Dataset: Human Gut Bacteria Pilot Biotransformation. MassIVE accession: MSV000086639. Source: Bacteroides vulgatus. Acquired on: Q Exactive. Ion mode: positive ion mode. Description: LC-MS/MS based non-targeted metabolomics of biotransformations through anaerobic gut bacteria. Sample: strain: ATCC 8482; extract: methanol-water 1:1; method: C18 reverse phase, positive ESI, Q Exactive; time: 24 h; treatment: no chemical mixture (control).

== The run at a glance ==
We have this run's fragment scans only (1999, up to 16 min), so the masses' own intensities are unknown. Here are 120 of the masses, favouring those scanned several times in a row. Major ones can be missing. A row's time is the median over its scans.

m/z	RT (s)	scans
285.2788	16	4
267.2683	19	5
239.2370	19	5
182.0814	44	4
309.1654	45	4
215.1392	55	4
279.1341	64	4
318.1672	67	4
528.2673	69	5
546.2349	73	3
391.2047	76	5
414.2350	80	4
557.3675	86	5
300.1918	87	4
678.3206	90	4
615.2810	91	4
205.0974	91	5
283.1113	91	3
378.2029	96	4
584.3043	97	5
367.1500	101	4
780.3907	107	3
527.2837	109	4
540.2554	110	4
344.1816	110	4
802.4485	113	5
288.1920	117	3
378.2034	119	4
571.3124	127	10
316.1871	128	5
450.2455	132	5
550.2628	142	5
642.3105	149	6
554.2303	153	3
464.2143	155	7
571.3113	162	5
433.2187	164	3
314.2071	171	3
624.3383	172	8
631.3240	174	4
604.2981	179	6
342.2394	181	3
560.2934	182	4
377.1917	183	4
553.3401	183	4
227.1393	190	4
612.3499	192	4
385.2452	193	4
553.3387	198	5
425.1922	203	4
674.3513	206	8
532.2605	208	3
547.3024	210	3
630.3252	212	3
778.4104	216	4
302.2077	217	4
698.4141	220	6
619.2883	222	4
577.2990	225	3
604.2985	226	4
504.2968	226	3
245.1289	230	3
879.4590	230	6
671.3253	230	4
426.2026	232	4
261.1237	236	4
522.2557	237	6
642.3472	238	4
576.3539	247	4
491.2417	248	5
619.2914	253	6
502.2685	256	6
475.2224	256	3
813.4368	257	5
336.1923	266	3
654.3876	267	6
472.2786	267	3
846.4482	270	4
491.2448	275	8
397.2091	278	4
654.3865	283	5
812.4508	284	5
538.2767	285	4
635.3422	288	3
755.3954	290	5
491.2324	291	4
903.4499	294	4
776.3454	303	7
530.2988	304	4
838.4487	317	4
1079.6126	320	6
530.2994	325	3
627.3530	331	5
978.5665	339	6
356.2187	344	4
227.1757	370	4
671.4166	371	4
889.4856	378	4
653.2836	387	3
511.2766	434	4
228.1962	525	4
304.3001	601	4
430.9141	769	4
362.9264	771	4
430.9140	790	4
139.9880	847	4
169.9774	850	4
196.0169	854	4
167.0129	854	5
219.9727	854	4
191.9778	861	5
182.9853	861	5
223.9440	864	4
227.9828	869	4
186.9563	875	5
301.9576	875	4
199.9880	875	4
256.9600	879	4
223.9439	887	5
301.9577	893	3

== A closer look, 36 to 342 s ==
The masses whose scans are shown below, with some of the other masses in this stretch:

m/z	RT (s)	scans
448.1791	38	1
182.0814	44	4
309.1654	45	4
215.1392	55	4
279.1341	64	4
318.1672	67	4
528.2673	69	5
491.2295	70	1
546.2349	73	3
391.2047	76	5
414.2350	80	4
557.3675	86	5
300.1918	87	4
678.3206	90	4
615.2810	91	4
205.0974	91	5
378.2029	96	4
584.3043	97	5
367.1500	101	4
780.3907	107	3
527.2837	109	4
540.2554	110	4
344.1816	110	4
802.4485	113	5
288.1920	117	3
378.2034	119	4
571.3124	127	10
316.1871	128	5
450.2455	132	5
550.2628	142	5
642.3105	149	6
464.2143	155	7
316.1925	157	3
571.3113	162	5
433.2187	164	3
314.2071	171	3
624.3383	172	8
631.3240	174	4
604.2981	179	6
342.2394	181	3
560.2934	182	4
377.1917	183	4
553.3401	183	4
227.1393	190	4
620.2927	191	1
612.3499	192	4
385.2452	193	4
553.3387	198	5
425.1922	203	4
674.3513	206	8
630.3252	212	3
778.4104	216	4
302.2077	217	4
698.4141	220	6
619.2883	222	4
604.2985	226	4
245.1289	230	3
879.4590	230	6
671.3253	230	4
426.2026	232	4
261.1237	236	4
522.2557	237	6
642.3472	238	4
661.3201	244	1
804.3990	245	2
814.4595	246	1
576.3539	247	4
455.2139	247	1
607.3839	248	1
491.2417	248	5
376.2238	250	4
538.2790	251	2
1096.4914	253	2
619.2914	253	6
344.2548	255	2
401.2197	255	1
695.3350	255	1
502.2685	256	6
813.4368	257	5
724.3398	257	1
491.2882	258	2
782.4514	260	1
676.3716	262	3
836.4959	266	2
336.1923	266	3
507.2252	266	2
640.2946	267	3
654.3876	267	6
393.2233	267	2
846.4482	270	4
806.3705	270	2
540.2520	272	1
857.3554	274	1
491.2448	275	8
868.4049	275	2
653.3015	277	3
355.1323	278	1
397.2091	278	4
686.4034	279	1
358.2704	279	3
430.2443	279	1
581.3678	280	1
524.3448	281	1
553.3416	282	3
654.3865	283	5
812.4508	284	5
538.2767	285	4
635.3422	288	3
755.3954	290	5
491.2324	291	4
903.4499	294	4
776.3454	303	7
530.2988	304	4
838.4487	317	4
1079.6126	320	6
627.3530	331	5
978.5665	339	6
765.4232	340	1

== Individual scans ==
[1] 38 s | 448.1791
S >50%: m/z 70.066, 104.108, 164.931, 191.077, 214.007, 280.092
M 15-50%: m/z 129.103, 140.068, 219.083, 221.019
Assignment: Low-mass fragments fit 129.103 C6H13N2O+, 104.108 C5H14NO+, 70.066 C4H8N+. Commonly read as 104.108 (choline), 70.066 (proline immonium), though other structures fit. No confident formula. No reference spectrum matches.

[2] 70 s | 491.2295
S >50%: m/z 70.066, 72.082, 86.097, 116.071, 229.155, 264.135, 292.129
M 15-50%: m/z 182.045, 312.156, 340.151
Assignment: Best ion formula, uncertain: C19H35N6O7S+. This spectrum alone may not be enough to confirm it. Estimated probability 0.66.
Peak formulas, by exact mass:
340.151 C15H22N3O6+
312.156 C14H22N3O5+
292.129 C14H18N3O4+
264.135 C13H18N3O3+
229.155 C11H21N2O3+
182.045 C8H8NO4+
116.071 C5H10NO2+
86.097 C5H12N+
72.082 C4H10N+
70.066 C4H8N+
Ranked candidates for C19H34N6O7S [M+H]+:
8% CSCCC(NC(=O)CNC(=O)C(N)C(C)C)C(=O)NCC(=O)NC(CCC(N)=O)C(=O)O
4% CSCCC(NC(=O)C(NC(=O)CN)C(C)C)C(=O)NCC(=O)NC(CCC(N)=O)C(=O)O (in silico)
88% not listed

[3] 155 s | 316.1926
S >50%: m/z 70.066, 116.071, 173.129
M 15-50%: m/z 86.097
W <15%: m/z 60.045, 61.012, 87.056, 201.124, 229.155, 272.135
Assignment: Low-mass fragments fit 116.071 C5H10NO2+, 87.056 C3H7N2O+, 86.097 C5H12N+, 70.066 C4H8N+. Commonly read as 86.097 (leucine or isoleucine immonium), 70.066 (proline immonium), though other structures fit. No confident formula. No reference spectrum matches.

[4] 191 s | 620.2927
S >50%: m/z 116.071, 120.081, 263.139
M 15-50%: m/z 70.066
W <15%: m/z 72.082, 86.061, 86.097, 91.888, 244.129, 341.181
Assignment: Ion C29H42N5O10+, likely [M+H]+ of C29H41N5O10; structure open. Estimated probability 0.84.
Peak formulas, by exact mass:
263.139 C14H19N2O3+
244.129 C10H18N3O4+
120.081 C8H10N+
116.071 C5H10NO2+
86.097 C5H12N+
70.066 C4H8N+

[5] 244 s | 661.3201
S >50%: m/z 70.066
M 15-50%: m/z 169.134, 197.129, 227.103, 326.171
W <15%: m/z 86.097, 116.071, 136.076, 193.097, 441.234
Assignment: Ion C31H45N6O10+, likely [M+H]+ of C31H44N6O10; structure open. Estimated probability 0.79.
Peak formulas, by exact mass:
441.234 C20H33N4O7+
326.171 C15H24N3O5+
227.103 C10H15N2O4+
197.129 C10H17N2O2+
193.097 C10H13N2O2+
169.134 C9H17N2O+
136.076 C8H10NO+
116.071 C5H10NO2+
86.097 C5H12N+
70.066 C4H8N+

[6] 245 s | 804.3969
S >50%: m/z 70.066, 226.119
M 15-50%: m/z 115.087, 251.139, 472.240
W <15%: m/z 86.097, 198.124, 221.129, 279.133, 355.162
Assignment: Low-mass fragments fit 115.087 C5H11N2O+, 86.097 C5H12N+, 70.066 C4H8N+. Commonly read as 70.066 (proline immonium), though other structures fit. No confident formula. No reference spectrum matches.

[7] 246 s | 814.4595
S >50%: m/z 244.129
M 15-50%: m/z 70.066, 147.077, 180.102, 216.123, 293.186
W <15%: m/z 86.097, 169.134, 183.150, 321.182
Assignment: Low-mass fragments fit 147.077 C5H11N2O3+, 86.097 C5H12N+, 70.066 C4H8N+. Commonly read as 70.066 (proline immonium), though other structures fit. No confident formula. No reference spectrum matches.

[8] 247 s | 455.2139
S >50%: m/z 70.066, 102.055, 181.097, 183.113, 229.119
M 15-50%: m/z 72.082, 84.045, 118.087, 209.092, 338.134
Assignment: Ion C20H31N4O8+, likely [M+H]+ of C20H30N4O8; structure open. Estimated probability 0.87. Likely class: Polypeptides.
Peak formulas, by exact mass:
338.134 C15H20N3O6+
229.119 C10H17N2O4+
209.092 C10H13N2O3+
183.113 C9H15N2O2+
181.097 C9H13N2O2+
118.087 C5H12NO2+
102.055 C4H8NO2+
84.045 C4H6NO+
72.082 C4H10N+
70.066 C4H8N+
Ranked candidates for C20H32N4O9 [M+H-H2O]+:
10% CC(C)C(NC(=O)C(CCC(=O)O)NC(=O)C1CCCN1C(=O)C(N)CCC(=O)O)C(=O)O (in silico)
90% not listed

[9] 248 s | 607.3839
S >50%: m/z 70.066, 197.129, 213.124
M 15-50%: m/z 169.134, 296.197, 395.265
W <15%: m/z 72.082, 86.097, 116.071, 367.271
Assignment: [M+H]+ of C30H50N6O7; a weak lead is CC(C)C(NC(=O)C1CCCN1)C(=O)NC(C(=O)NC(C(=O)N1CCCC1C(=O)N1CCCC1C(=O)O)C(C)C)C(C)C or something close to it. Estimated probability 0.62.
Peak formulas, by exact mass:
395.265 C20H35N4O4+
296.197 C15H26N3O3+
213.124 C10H17N2O3+
197.129 C10H17N2O2+
169.134 C9H17N2O+
116.071 C5H10NO2+
72.082 C4H10N+
70.066 C4H8N+

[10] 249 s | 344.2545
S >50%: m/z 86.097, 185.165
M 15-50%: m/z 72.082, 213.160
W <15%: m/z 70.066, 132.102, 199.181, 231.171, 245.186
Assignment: Ion C17H34N3O4+, likely [M+H]+ of C17H33N3O4; structure open. Estimated probability 0.99.
Peak formulas, by exact mass:
245.186 C12H25N2O3+ (C5H9NO lost)
231.171 C11H23N2O3+
213.160 C11H21N2O2+
199.181 C11H23N2O+
185.165 C10H21N2O+
86.097 C5H12N+
72.082 C4H10N+
Ranked candidates for C17H33N3O4 [M+H]+:
6% Val-Ile-Ile, CCC(C)C(NC(=O)C(NC(=O)C(N)C(C)C)C(C)CC)C(=O)O
4% Val-Ile-Leu, CCC(C)C(NC(=O)C(N)C(C)C)C(=O)NC(CC(C)C)C(=O)O
3% Val-Leu-Ile, CCC(C)C(NC(=O)C(CC(C)C)NC(=O)C(N)C(C)C)C(=O)O
87% not listed

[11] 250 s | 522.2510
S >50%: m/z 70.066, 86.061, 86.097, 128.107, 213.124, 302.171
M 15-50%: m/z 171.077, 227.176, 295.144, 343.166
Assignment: Low-mass fragments fit 171.077 C7H11N2O3+, 128.107 C7H14NO+, 86.097 C5H12N+, 86.061 C4H8NO+, 70.066 C4H8N+. Commonly read as 86.097 (leucine or isoleucine immonium), 70.066 (proline immonium), though other structures fit. No confident formula. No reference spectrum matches.

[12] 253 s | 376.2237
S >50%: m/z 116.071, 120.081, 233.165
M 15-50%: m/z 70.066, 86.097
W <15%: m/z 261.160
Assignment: [M+H]+ of C20H29N3O4; a weak lead is Leu-Phe-Pro, CC(C)CC(N)C(=O)NC(Cc1ccccc1)C(=O)N1CCCC1C(=O)O or something close to it. Estimated probability 0.52.
Peak formulas, by exact mass:
261.160 C15H21N2O2+
233.165 C14H21N2O+
120.081 C8H10N+
116.071 C5H10NO2+
86.097 C5H12N+
70.066 C4H8N+
Ranked candidates for C20H29N3O4 [M+H]+:
25% Leu-Phe-Pro, CC(C)CC(N)C(=O)NC(Cc1ccccc1)C(=O)N1CCCC1C(=O)O
9% Ile-Phe-Pro, CCC(C)C(N)C(=O)NC(Cc1ccccc1)C(=O)N1CCCC1C(=O)O
4% Phe-Leu-Pro, CC(C)CC(NC(=O)C(N)Cc1ccccc1)C(=O)N1CCCC1C(=O)O
4% Phe-Ile-Pro, CCC(C)C(NC(=O)C(N)Cc1ccccc1)C(=O)N1CCCC1C(=O)O
58% not listed

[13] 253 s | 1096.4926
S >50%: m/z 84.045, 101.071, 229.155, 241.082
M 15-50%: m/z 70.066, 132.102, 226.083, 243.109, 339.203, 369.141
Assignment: Low-mass fragments fit 132.102 C6H14NO2+, 101.071 C4H9N2O+, 84.045 C4H6NO+, 70.066 C4H8N+. Commonly read as 84.045 (glutamate or glutamine fragment), 70.066 (proline immonium), though other structures fit. No confident formula. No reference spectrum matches.

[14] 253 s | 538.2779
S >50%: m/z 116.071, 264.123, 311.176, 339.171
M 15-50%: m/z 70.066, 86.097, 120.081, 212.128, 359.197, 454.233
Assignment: Best ion formula, uncertain: C26H40N3O9+. A better scan would help confirm this. Estimated probability 0.72.
Peak formulas, by exact mass:
454.233 C25H32N3O5+
359.197 C20H27N2O4+
311.176 C19H23N2O2+
264.123 C14H18NO4+
212.128 C11H18NO3+
120.081 C8H10N+
116.071 C5H10NO2+
86.097 C5H12N+
70.066 C4H8N+

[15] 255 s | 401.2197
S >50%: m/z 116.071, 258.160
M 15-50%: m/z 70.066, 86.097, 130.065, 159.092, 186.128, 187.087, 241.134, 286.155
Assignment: Likely CC(C)C(NC(=O)C(N)Cc1c[nH]c2ccccc12)C(=O)N1CCCC1C(=O)O or a close isomer (C21H28N4O4, [M+H]+). Estimated probability 0.77.
Peak formulas, by exact mass:
286.155 C16H20N3O2+
258.160 C15H20N3O+
241.134 C15H17N2O+
187.087 C11H11N2O+
186.128 C13H16N+
159.092 C10H11N2+
130.065 C9H8N+
116.071 C5H10NO2+
86.097 C5H12N+
70.066 C4H8N+

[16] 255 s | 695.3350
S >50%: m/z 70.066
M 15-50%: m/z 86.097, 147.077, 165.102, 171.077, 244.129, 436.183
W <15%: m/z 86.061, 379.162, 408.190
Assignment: Best ion formula, uncertain: C30H47N8O11+. Estimated probability 0.72.
Peak formulas, by exact mass:
244.129 C10H18N3O4+
171.077 C7H11N2O3+
165.102 C9H13N2O+
147.077 C5H11N2O3+
86.097 C5H12N+
86.061 C4H8NO+
70.066 C4H8N+

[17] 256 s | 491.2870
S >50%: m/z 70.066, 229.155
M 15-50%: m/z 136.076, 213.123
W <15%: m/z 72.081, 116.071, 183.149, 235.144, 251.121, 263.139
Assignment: Best ion formula, uncertain: C25H39N4O6+. Estimated probability 0.89.
Peak formulas, by exact mass:
263.139 C14H19N2O3+
235.144 C13H19N2O2+
229.155 C11H21N2O3+
213.123 C10H17N2O3+
136.076 C8H10NO+
116.071 C5H10NO2+
72.081 C4H10N+
70.066 C4H8N+

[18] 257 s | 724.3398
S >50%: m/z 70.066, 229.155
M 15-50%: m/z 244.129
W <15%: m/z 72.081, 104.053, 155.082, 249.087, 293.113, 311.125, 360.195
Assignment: Low-mass fragments fit 155.082 C7H11N2O2+, 72.081 C4H10N+, 70.066 C4H8N+. Commonly read as 70.066 (proline immonium), though other structures fit. No confident formula. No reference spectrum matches.

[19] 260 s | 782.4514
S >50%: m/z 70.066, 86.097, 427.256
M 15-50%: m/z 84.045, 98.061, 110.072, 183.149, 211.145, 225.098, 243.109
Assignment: Low-mass fragments fit 110.072 C5H8N3+, 98.061 C5H8NO+, 86.097 C5H12N+, 84.045 C4H6NO+, 70.066 C4H8N+. Commonly read as 110.072 (histidine immonium), 86.097 (leucine or isoleucine immonium), 84.045 (glutamate or glutamine fragment), though other structures fit. No confident formula. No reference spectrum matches.

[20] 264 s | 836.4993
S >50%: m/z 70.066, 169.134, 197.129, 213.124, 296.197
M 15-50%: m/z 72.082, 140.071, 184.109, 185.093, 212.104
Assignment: Low-mass fragments fit 169.134 C9H17N2O+, 140.071 C7H10NO2+, 72.082 C4H10N+, 70.066 C4H8N+. Commonly read as 70.066 (proline immonium), though other structures fit. No confident formula. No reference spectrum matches.

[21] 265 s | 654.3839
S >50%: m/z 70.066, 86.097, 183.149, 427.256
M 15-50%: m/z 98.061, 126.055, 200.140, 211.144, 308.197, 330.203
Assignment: [M+H]+ of C30H51N7O9; a weak lead is CCC(C)C(NC(=O)C(N)CC(N)=O)C(=O)N1CCCC1C(=O)N1CCCC1C(=O)NC(CC(C)C)C(=O)NC(C(=O)O)C(C)O or something close to it. Estimated probability 0.52.
Peak formulas, by exact mass:
427.256 C20H35N4O6+
330.203 C15H28N3O5+
308.197 C16H26N3O3+
211.144 C11H19N2O2+
200.140 C9H18N3O2+
183.149 C10H19N2O+
126.055 C6H8NO2+
98.061 C5H8NO+
86.097 C5H12N+
70.066 C4H8N+

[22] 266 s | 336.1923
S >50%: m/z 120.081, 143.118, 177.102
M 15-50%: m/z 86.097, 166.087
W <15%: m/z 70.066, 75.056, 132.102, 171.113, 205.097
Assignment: [M+H]+ of C17H25N3O4; a weak lead is Gly-Leu-Phe, CC(C)CC(NC(=O)CN)C(=O)NC(Cc1ccccc1)C(=O)O or something close to it. Estimated probability 0.52.
Peak formulas, by exact mass:
205.097 C11H13N2O2+
177.102 C10H13N2O+
171.113 C8H15N2O2+
166.087 C9H12NO2+
143.118 C7H15N2O+
132.102 C6H14NO2+
120.081 C8H10N+
86.097 C5H12N+
75.056 C2H7N2O+
Ranked candidates for C17H25N3O4 [M+H]+:
29% Gly-Leu-Phe, CC(C)CC(NC(=O)CN)C(=O)NC(Cc1ccccc1)C(=O)O
5% Gly-Phe-Leu, CC(C)CC(NC(=O)C(Cc1ccccc1)NC(=O)CN)C(=O)O
5% Gly-Phe-Ile, CCC(C)C(NC(=O)C(Cc1ccccc1)NC(=O)CN)C(=O)O
5% Gly-Ile-Phe, CCC(C)C(NC(=O)CN)C(=O)NC(Cc1ccccc1)C(=O)O
56% not listed

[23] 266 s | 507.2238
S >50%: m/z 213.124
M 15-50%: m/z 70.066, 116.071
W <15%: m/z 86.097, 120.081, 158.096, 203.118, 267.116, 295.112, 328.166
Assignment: Low-mass fragments fit 116.071 C5H10NO2+, 86.097 C5H12N+, 70.066 C4H8N+. Commonly read as 70.066 (proline immonium), though other structures fit. No confident formula. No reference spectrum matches.

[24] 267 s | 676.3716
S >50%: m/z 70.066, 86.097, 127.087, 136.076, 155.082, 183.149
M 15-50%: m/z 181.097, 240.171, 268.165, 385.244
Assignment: Elutes with scan 21, and together they fit one molecule, C30H51N7O9, as [M+H]+ there and [M+Na]+ here. Going by this scan only: Low-mass fragments fit 155.082 C7H11N2O2+, 136.076 C8H10NO+, 127.087 C6H11N2O+, 86.097 C5H12N+, 70.066 C4H8N+. Commonly read as 136.076 (tyrosine immonium), 86.097 (leucine or isoleucine immonium), 70.066 (proline immonium), though other structures fit. No confident formula. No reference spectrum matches.

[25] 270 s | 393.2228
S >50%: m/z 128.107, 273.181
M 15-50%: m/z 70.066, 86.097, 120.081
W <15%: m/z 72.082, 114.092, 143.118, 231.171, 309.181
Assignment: Ion C17H33N2O8+, likely [M+H]+ of C17H32N2O8; structure open. Estimated probability 0.87.
Peak formulas, by exact mass:
309.181 C16H25N2O4+
273.181 C13H25N2O4+
231.171 C11H23N2O3+
143.118 C7H15N2O+
128.107 C7H14NO+
120.081 C8H10N+
114.092 C6H12NO+
86.097 C5H12N+
72.082 C4H10N+
70.066 C4H8N+

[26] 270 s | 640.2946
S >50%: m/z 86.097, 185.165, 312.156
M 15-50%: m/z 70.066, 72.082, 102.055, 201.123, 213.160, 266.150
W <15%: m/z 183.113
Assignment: Ion C25H47N5O12P+, likely [M+H]+ of C25H46N5O12P; structure open. Estimated probability 0.73.
Peak formulas, by exact mass:
312.156 C14H22N3O5+
266.150 C13H20N3O3+
213.160 C11H21N2O2+
201.123 C9H17N2O3+
185.165 C10H21N2O+
183.113 C9H15N2O2+
102.055 C4H8NO2+
86.097 C5H12N+
72.082 C4H10N+
70.066 C4H8N+

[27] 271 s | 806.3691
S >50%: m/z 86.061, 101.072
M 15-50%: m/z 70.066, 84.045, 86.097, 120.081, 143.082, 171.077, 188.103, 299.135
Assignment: Low-mass fragments fit 171.077 C7H11N2O3+, 143.082 C6H11N2O2+, 120.081 C8H10N+, 101.072 C4H9N2O+, 86.097 C5H12N+, 86.061 C4H8NO+, 84.045 C4H6NO+. Commonly read as 120.081 (phenylalanine immonium), 86.097 (leucine or isoleucine immonium), 84.045 (glutamate or glutamine fragment), though other structures fit. No confident formula. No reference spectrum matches.

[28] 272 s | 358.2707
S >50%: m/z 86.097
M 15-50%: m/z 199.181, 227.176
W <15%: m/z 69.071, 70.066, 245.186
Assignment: Ion C18H36N3O4+, likely [M+H]+ of C18H35N3O4; structure open. Estimated probability 0.99.
Peak formulas, by exact mass:
245.186 C12H25N2O3+
227.176 C12H23N2O2+
199.181 C11H23N2O+
86.097 C5H12N+
Ranked candidates for C18H35N3O4 [M+H]+:
15% Leu-leu-leu, CC(C)CC(N)C(=O)NC(CC(C)C)C(=O)NC(CC(C)C)C(=O)O
4% Ile-Ile-Ile, CCC(C)C(N)C(=O)NC(C(=O)NC(C(=O)O)C(C)CC)C(C)CC
81% not listed

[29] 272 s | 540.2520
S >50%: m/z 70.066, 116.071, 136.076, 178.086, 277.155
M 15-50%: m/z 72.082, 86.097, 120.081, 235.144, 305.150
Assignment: Low-mass fragments fit 136.076 C8H10NO+, 120.081 C8H10N+, 116.071 C5H10NO2+, 86.097 C5H12N+, 72.082 C4H10N+, 70.066 C4H8N+. Commonly read as 136.076 (tyrosine immonium), 120.081 (phenylalanine immonium), 86.097 (leucine or isoleucine immonium), though other structures fit. No confident formula. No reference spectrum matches.

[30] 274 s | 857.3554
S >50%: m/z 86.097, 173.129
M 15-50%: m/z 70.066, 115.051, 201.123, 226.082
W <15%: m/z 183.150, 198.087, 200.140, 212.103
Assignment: Low-mass fragments fit 173.129 C8H17N2O2+, 115.051 C4H7N2O2+, 86.097 C5H12N+, 70.066 C4H8N+. Commonly read as 86.097 (leucine or isoleucine immonium), 70.066 (proline immonium), though other structures fit. No confident formula. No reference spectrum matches.

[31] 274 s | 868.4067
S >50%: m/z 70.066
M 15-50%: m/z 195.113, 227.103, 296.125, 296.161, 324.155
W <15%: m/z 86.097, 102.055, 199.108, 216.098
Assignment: Ion C37H58N9O15+, likely [M+H]+ of C37H57N9O15; structure open. Estimated probability 0.87. Likely class: Polypeptides.
Peak formulas, by exact mass:
324.155 C15H22N3O5+
296.161 C14H22N3O4+
296.125 C13H18N3O5+
227.103 C10H15N2O4+
216.098 C8H14N3O4+
199.108 C9H15N2O3+
195.113 C10H15N2O2+
102.055 C4H8NO2+
86.097 C5H12N+
70.066 C4H8N+

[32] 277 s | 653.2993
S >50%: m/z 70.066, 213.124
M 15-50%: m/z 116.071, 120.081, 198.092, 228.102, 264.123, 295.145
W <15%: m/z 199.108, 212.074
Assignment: Low-mass fragments fit 120.081 C8H10N+, 116.071 C5H10NO2+, 70.066 C4H8N+. Commonly read as 120.081 (phenylalanine immonium), 70.066 (proline immonium), though other structures fit. No confident formula. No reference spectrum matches.

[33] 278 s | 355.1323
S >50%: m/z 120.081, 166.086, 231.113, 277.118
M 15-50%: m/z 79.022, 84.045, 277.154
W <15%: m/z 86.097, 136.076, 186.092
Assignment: Candidate ion formulas, none certain: C16H23N2O5S+, score 0.59. If right, neutral C16H22N2O5S, [M+H]+. Under C16H23N2O5S+: peaks explained: 277.118 C14H17N2O4+, 231.113 C13H15N2O2+, 186.092 C12H12NO+, 166.086 C9H12NO2+, 136.076 C8H10NO+, 120.081 C8H10N+, 86.097 C5H12N+, 84.045 C4H6NO+, 79.022 C2H7OS+. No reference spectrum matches.

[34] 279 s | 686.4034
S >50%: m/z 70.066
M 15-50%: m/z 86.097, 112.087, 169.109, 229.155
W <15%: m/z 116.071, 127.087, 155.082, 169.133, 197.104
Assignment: Best ion formula, uncertain: C33H52N9O7+. Estimated probability 0.76.
Peak formulas, by exact mass:
229.155 C11H21N2O3+
197.104 C8H13N4O2+
169.109 C7H13N4O+
155.082 C7H11N2O2+
127.087 C6H11N2O+
116.071 C5H10NO2+
112.087 C5H10N3+
86.097 C5H12N+
70.066 C4H8N+

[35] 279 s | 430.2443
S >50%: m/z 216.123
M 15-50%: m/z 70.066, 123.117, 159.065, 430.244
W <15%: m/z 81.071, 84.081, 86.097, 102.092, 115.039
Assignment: Best ion formula, uncertain: C21H36NO8+. Estimated probability 0.58.
Peak formulas, by exact mass:
430.244 precursor
216.123 C10H18NO4+
159.065 C7H11O4+
123.117 C9H15+
115.039 C5H7O3+
102.092 C5H12NO+
86.097 C5H12N+
84.081 C5H10N+
81.071 C6H9+
70.066 C4H8N+
Ranked candidates for C21H35NO8 [M+H]+:
14% CC1(C)CC(OC(=O)CCCC(=O)O)CC(C)(C)N1CCOC(=O)CCCC(=O)O (in silico)
86% not listed

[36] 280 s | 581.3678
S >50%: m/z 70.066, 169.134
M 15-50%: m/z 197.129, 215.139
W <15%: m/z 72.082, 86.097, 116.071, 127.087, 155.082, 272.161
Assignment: [M+H]+ of C28H48N6O7; a weak lead is CC(C)CC(NC(=O)C(NC(=O)C1CCCN1)C(C)C)C(=O)NCC(=O)N1CCCC1C(=O)NC(C(=O)O)C(C)C or something close to it. Estimated probability 0.51.
Peak formulas, by exact mass:
272.161 C12H22N3O4+
215.139 C10H19N2O3+
197.129 C10H17N2O2+
169.134 C9H17N2O+
155.082 C7H11N2O2+
127.087 C6H11N2O+
116.071 C5H10NO2+
86.097 C5H12N+
72.082 C4H10N+
70.066 C4H8N+
Ranked candidates for C28H48N6O7 [M+H]+:
42% CC(C)CC(NC(=O)C(NC(=O)C1CCCN1)C(C)C)C(=O)NCC(=O)N1CCCC1C(=O)NC(C(=O)O)C(C)C
58% not listed

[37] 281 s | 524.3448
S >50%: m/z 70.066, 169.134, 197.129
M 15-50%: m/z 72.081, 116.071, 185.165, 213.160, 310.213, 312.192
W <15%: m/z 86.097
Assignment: [M+H]+ of C26H45N5O6; a weak lead is CC(C)CC(NC(=O)C(N)C(C)C)C(=O)N1CCCC1C(=O)NC(C(=O)N1CCCC1C(=O)O)C(C)C or something close to it. Estimated probability 0.61.
Peak formulas, by exact mass:
312.192 C15H26N3O4+
310.213 C16H28N3O3+
213.160 C11H21N2O2+
197.129 C10H17N2O2+
185.165 C10H21N2O+
169.134 C9H17N2O+
116.071 C5H10NO2+
86.097 C5H12N+
72.081 C4H10N+
70.066 C4H8N+

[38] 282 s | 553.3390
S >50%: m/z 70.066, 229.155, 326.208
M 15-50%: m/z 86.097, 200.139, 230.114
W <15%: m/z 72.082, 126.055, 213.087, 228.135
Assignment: Low-mass fragments fit 126.055 C6H8NO2+, 86.097 C5H12N+, 72.082 C4H10N+, 70.066 C4H8N+. Commonly read as 86.097 (leucine or isoleucine immonium), 70.066 (proline immonium), though other structures fit. Candidate ion formulas, none certain: C31H45N4O5+, score 0.13. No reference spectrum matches.

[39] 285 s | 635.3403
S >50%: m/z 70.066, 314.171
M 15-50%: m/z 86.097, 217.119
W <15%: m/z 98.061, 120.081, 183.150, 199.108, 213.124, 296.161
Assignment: Best ion formula, uncertain: C30H47N6O9+. Estimated probability 0.89.
Peak formulas, by exact mass:
314.171 C14H24N3O5+
296.161 C14H22N3O4+
217.119 C9H17N2O4+
213.124 C10H17N2O3+
199.108 C9H15N2O3+
183.150 C10H19N2O+
120.081 C8H10N+
98.061 C5H8NO+
86.097 C5H12N+
70.066 C4H8N+

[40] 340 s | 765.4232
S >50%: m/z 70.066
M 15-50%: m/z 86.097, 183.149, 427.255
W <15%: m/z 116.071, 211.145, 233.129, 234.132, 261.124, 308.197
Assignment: Low-mass fragments fit 116.071 C5H10NO2+, 86.097 C5H12N+, 70.066 C4H8N+. Commonly read as 86.097 (leucine or isoleucine immonium), 70.066 (proline immonium), though other structures fit. No confident formula. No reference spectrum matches.

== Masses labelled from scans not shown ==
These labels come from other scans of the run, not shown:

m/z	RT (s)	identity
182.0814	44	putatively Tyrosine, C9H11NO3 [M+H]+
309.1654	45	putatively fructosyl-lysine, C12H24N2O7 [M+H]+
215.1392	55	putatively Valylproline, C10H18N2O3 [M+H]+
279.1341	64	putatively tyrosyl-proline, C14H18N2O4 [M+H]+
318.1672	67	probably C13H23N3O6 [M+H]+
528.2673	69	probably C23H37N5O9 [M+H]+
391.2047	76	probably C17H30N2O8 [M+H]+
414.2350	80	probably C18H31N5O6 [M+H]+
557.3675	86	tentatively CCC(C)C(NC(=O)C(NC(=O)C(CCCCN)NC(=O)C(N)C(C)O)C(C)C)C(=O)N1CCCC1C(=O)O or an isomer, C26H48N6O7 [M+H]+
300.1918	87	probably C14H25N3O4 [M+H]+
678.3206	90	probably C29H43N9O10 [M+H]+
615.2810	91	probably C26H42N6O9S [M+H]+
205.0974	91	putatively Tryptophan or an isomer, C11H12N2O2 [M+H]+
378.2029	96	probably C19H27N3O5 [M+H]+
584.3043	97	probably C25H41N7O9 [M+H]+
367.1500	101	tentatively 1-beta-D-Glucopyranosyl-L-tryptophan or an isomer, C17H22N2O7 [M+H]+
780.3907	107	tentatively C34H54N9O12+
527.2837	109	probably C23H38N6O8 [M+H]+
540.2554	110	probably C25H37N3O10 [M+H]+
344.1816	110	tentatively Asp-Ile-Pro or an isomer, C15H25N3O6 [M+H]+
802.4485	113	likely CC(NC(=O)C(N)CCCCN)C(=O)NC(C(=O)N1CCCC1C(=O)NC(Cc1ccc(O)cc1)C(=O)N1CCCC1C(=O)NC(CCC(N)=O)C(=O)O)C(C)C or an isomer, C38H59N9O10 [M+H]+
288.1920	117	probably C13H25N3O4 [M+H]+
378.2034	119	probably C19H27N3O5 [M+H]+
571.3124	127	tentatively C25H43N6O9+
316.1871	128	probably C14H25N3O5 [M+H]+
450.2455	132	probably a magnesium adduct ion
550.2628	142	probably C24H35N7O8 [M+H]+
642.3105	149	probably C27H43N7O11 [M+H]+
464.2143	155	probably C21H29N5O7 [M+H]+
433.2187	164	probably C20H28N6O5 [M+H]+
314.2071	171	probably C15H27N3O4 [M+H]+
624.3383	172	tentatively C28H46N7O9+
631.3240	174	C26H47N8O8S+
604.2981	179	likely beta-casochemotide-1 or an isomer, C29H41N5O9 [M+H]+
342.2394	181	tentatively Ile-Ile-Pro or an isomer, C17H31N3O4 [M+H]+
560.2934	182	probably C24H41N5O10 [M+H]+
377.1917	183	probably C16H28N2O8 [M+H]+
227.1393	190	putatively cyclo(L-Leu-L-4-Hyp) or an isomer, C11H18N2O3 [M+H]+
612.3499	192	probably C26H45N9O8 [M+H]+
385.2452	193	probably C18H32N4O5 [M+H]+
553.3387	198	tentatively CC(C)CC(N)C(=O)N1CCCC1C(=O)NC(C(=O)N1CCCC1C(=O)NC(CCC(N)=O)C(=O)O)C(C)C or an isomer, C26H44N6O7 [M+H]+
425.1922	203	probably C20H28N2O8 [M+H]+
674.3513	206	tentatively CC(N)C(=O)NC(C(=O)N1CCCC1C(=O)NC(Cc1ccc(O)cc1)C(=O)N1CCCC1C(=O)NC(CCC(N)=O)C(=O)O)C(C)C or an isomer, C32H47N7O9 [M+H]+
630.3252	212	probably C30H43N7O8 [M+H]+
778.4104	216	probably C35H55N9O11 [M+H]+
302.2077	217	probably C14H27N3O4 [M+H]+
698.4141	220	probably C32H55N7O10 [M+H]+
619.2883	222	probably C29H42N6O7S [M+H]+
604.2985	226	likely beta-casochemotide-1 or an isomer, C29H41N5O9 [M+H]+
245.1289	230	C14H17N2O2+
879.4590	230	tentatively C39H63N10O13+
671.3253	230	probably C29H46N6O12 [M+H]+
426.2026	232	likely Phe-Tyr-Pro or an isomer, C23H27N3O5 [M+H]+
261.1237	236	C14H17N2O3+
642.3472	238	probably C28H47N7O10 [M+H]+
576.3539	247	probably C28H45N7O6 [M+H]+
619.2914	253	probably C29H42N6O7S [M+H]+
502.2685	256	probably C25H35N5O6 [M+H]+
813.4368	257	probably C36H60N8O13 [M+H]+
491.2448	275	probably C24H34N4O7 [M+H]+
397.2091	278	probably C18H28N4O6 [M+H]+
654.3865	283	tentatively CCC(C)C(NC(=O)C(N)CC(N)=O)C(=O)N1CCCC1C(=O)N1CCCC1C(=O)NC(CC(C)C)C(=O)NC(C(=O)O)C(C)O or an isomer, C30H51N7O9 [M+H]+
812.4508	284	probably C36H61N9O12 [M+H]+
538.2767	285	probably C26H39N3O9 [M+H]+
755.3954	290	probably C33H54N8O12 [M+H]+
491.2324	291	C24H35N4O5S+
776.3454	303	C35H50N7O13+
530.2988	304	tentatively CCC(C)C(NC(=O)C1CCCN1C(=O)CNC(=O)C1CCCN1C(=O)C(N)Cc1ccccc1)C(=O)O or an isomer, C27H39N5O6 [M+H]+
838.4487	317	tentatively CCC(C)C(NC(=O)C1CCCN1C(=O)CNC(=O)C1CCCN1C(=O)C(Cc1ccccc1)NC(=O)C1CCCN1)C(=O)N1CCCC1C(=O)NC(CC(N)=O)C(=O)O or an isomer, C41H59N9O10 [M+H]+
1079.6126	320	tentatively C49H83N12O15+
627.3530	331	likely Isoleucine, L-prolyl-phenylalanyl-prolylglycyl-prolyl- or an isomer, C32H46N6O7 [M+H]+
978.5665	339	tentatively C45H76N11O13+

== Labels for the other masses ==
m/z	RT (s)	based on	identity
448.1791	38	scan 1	unlabelled
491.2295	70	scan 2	tentatively C19H35N6O7S+
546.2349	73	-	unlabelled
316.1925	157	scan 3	unlabelled
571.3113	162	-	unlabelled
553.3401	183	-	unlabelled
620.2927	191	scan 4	probably C29H41N5O10 [M+H]+
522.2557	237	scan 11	unlabelled
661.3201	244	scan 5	probably C31H44N6O10 [M+H]+
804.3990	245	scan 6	unlabelled
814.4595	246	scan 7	unlabelled
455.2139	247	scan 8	probably C20H30N4O8 [M+H]+
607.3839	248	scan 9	tentatively CC(C)C(NC(=O)C1CCCN1)C(=O)NC(C(=O)NC(C(=O)N1CCCC1C(=O)N1CCCC1C(=O)O)C(C)C)C(C)C or an isomer, C30H50N6O7 [M+H]+
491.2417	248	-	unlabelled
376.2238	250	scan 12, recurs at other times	tentatively Leu-Phe-Pro or an isomer, C20H29N3O4 [M+H]+ (perhaps background, or a peak's tail)
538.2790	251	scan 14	tentatively C26H40N3O9+
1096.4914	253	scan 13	unlabelled
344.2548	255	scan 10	probably C17H33N3O4 [M+H]+
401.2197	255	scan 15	likely CC(C)C(NC(=O)C(N)Cc1c[nH]c2ccccc12)C(=O)N1CCCC1C(=O)O or an isomer, C21H28N4O4 [M+H]+
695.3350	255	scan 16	tentatively C30H47N8O11+
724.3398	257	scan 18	unlabelled
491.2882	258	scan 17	tentatively C25H39N4O6+
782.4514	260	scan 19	unlabelled
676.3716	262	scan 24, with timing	probably [M+Na]+ of the molecule that gives 654.3876 (C30H51N7O9)
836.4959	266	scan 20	unlabelled
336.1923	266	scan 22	tentatively Gly-Leu-Phe or an isomer, C17H25N3O4 [M+H]+
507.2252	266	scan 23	unlabelled
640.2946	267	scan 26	probably C25H46N5O12P [M+H]+
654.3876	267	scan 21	tentatively CCC(C)C(NC(=O)C(N)CC(N)=O)C(=O)N1CCCC1C(=O)N1CCCC1C(=O)NC(CC(C)C)C(=O)NC(C(=O)O)C(C)O or an isomer, C30H51N7O9 [M+H]+
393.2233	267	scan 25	probably C17H32N2O8 [M+H]+
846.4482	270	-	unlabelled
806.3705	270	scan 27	unlabelled
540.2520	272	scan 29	unlabelled
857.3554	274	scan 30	unlabelled
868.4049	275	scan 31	probably C37H57N9O15 [M+H]+
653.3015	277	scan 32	unlabelled
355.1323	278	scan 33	unlabelled
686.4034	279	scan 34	tentatively C33H52N9O7+
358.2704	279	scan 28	probably C18H35N3O4 [M+H]+
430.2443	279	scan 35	tentatively C21H36NO8+
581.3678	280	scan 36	tentatively CC(C)CC(NC(=O)C(NC(=O)C1CCCN1)C(C)C)C(=O)NCC(=O)N1CCCC1C(=O)NC(C(=O)O)C(C)C or an isomer, C28H48N6O7 [M+H]+
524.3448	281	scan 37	tentatively CC(C)CC(NC(=O)C(N)C(C)C)C(=O)N1CCCC1C(=O)NC(C(=O)N1CCCC1C(=O)O)C(C)C or an isomer, C26H45N5O6 [M+H]+
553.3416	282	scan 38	unlabelled
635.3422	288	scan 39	tentatively C30H47N6O9+
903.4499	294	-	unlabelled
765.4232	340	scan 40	unlabelled

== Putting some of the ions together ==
- At 267 s, 2 masses probably come from one molecule, tentatively CCC(C)C(NC(=O)C(N)CC(N)=O)C(=O)N1CCCC1C(=O)N1CCCC1C(=O)NC(CC(C)C)C(=O)NC(C(=O)O)C(C)O or an isomer (C30H51N7O9): 654.3876 [M+H]+ and 676.3716 [M+Na]+.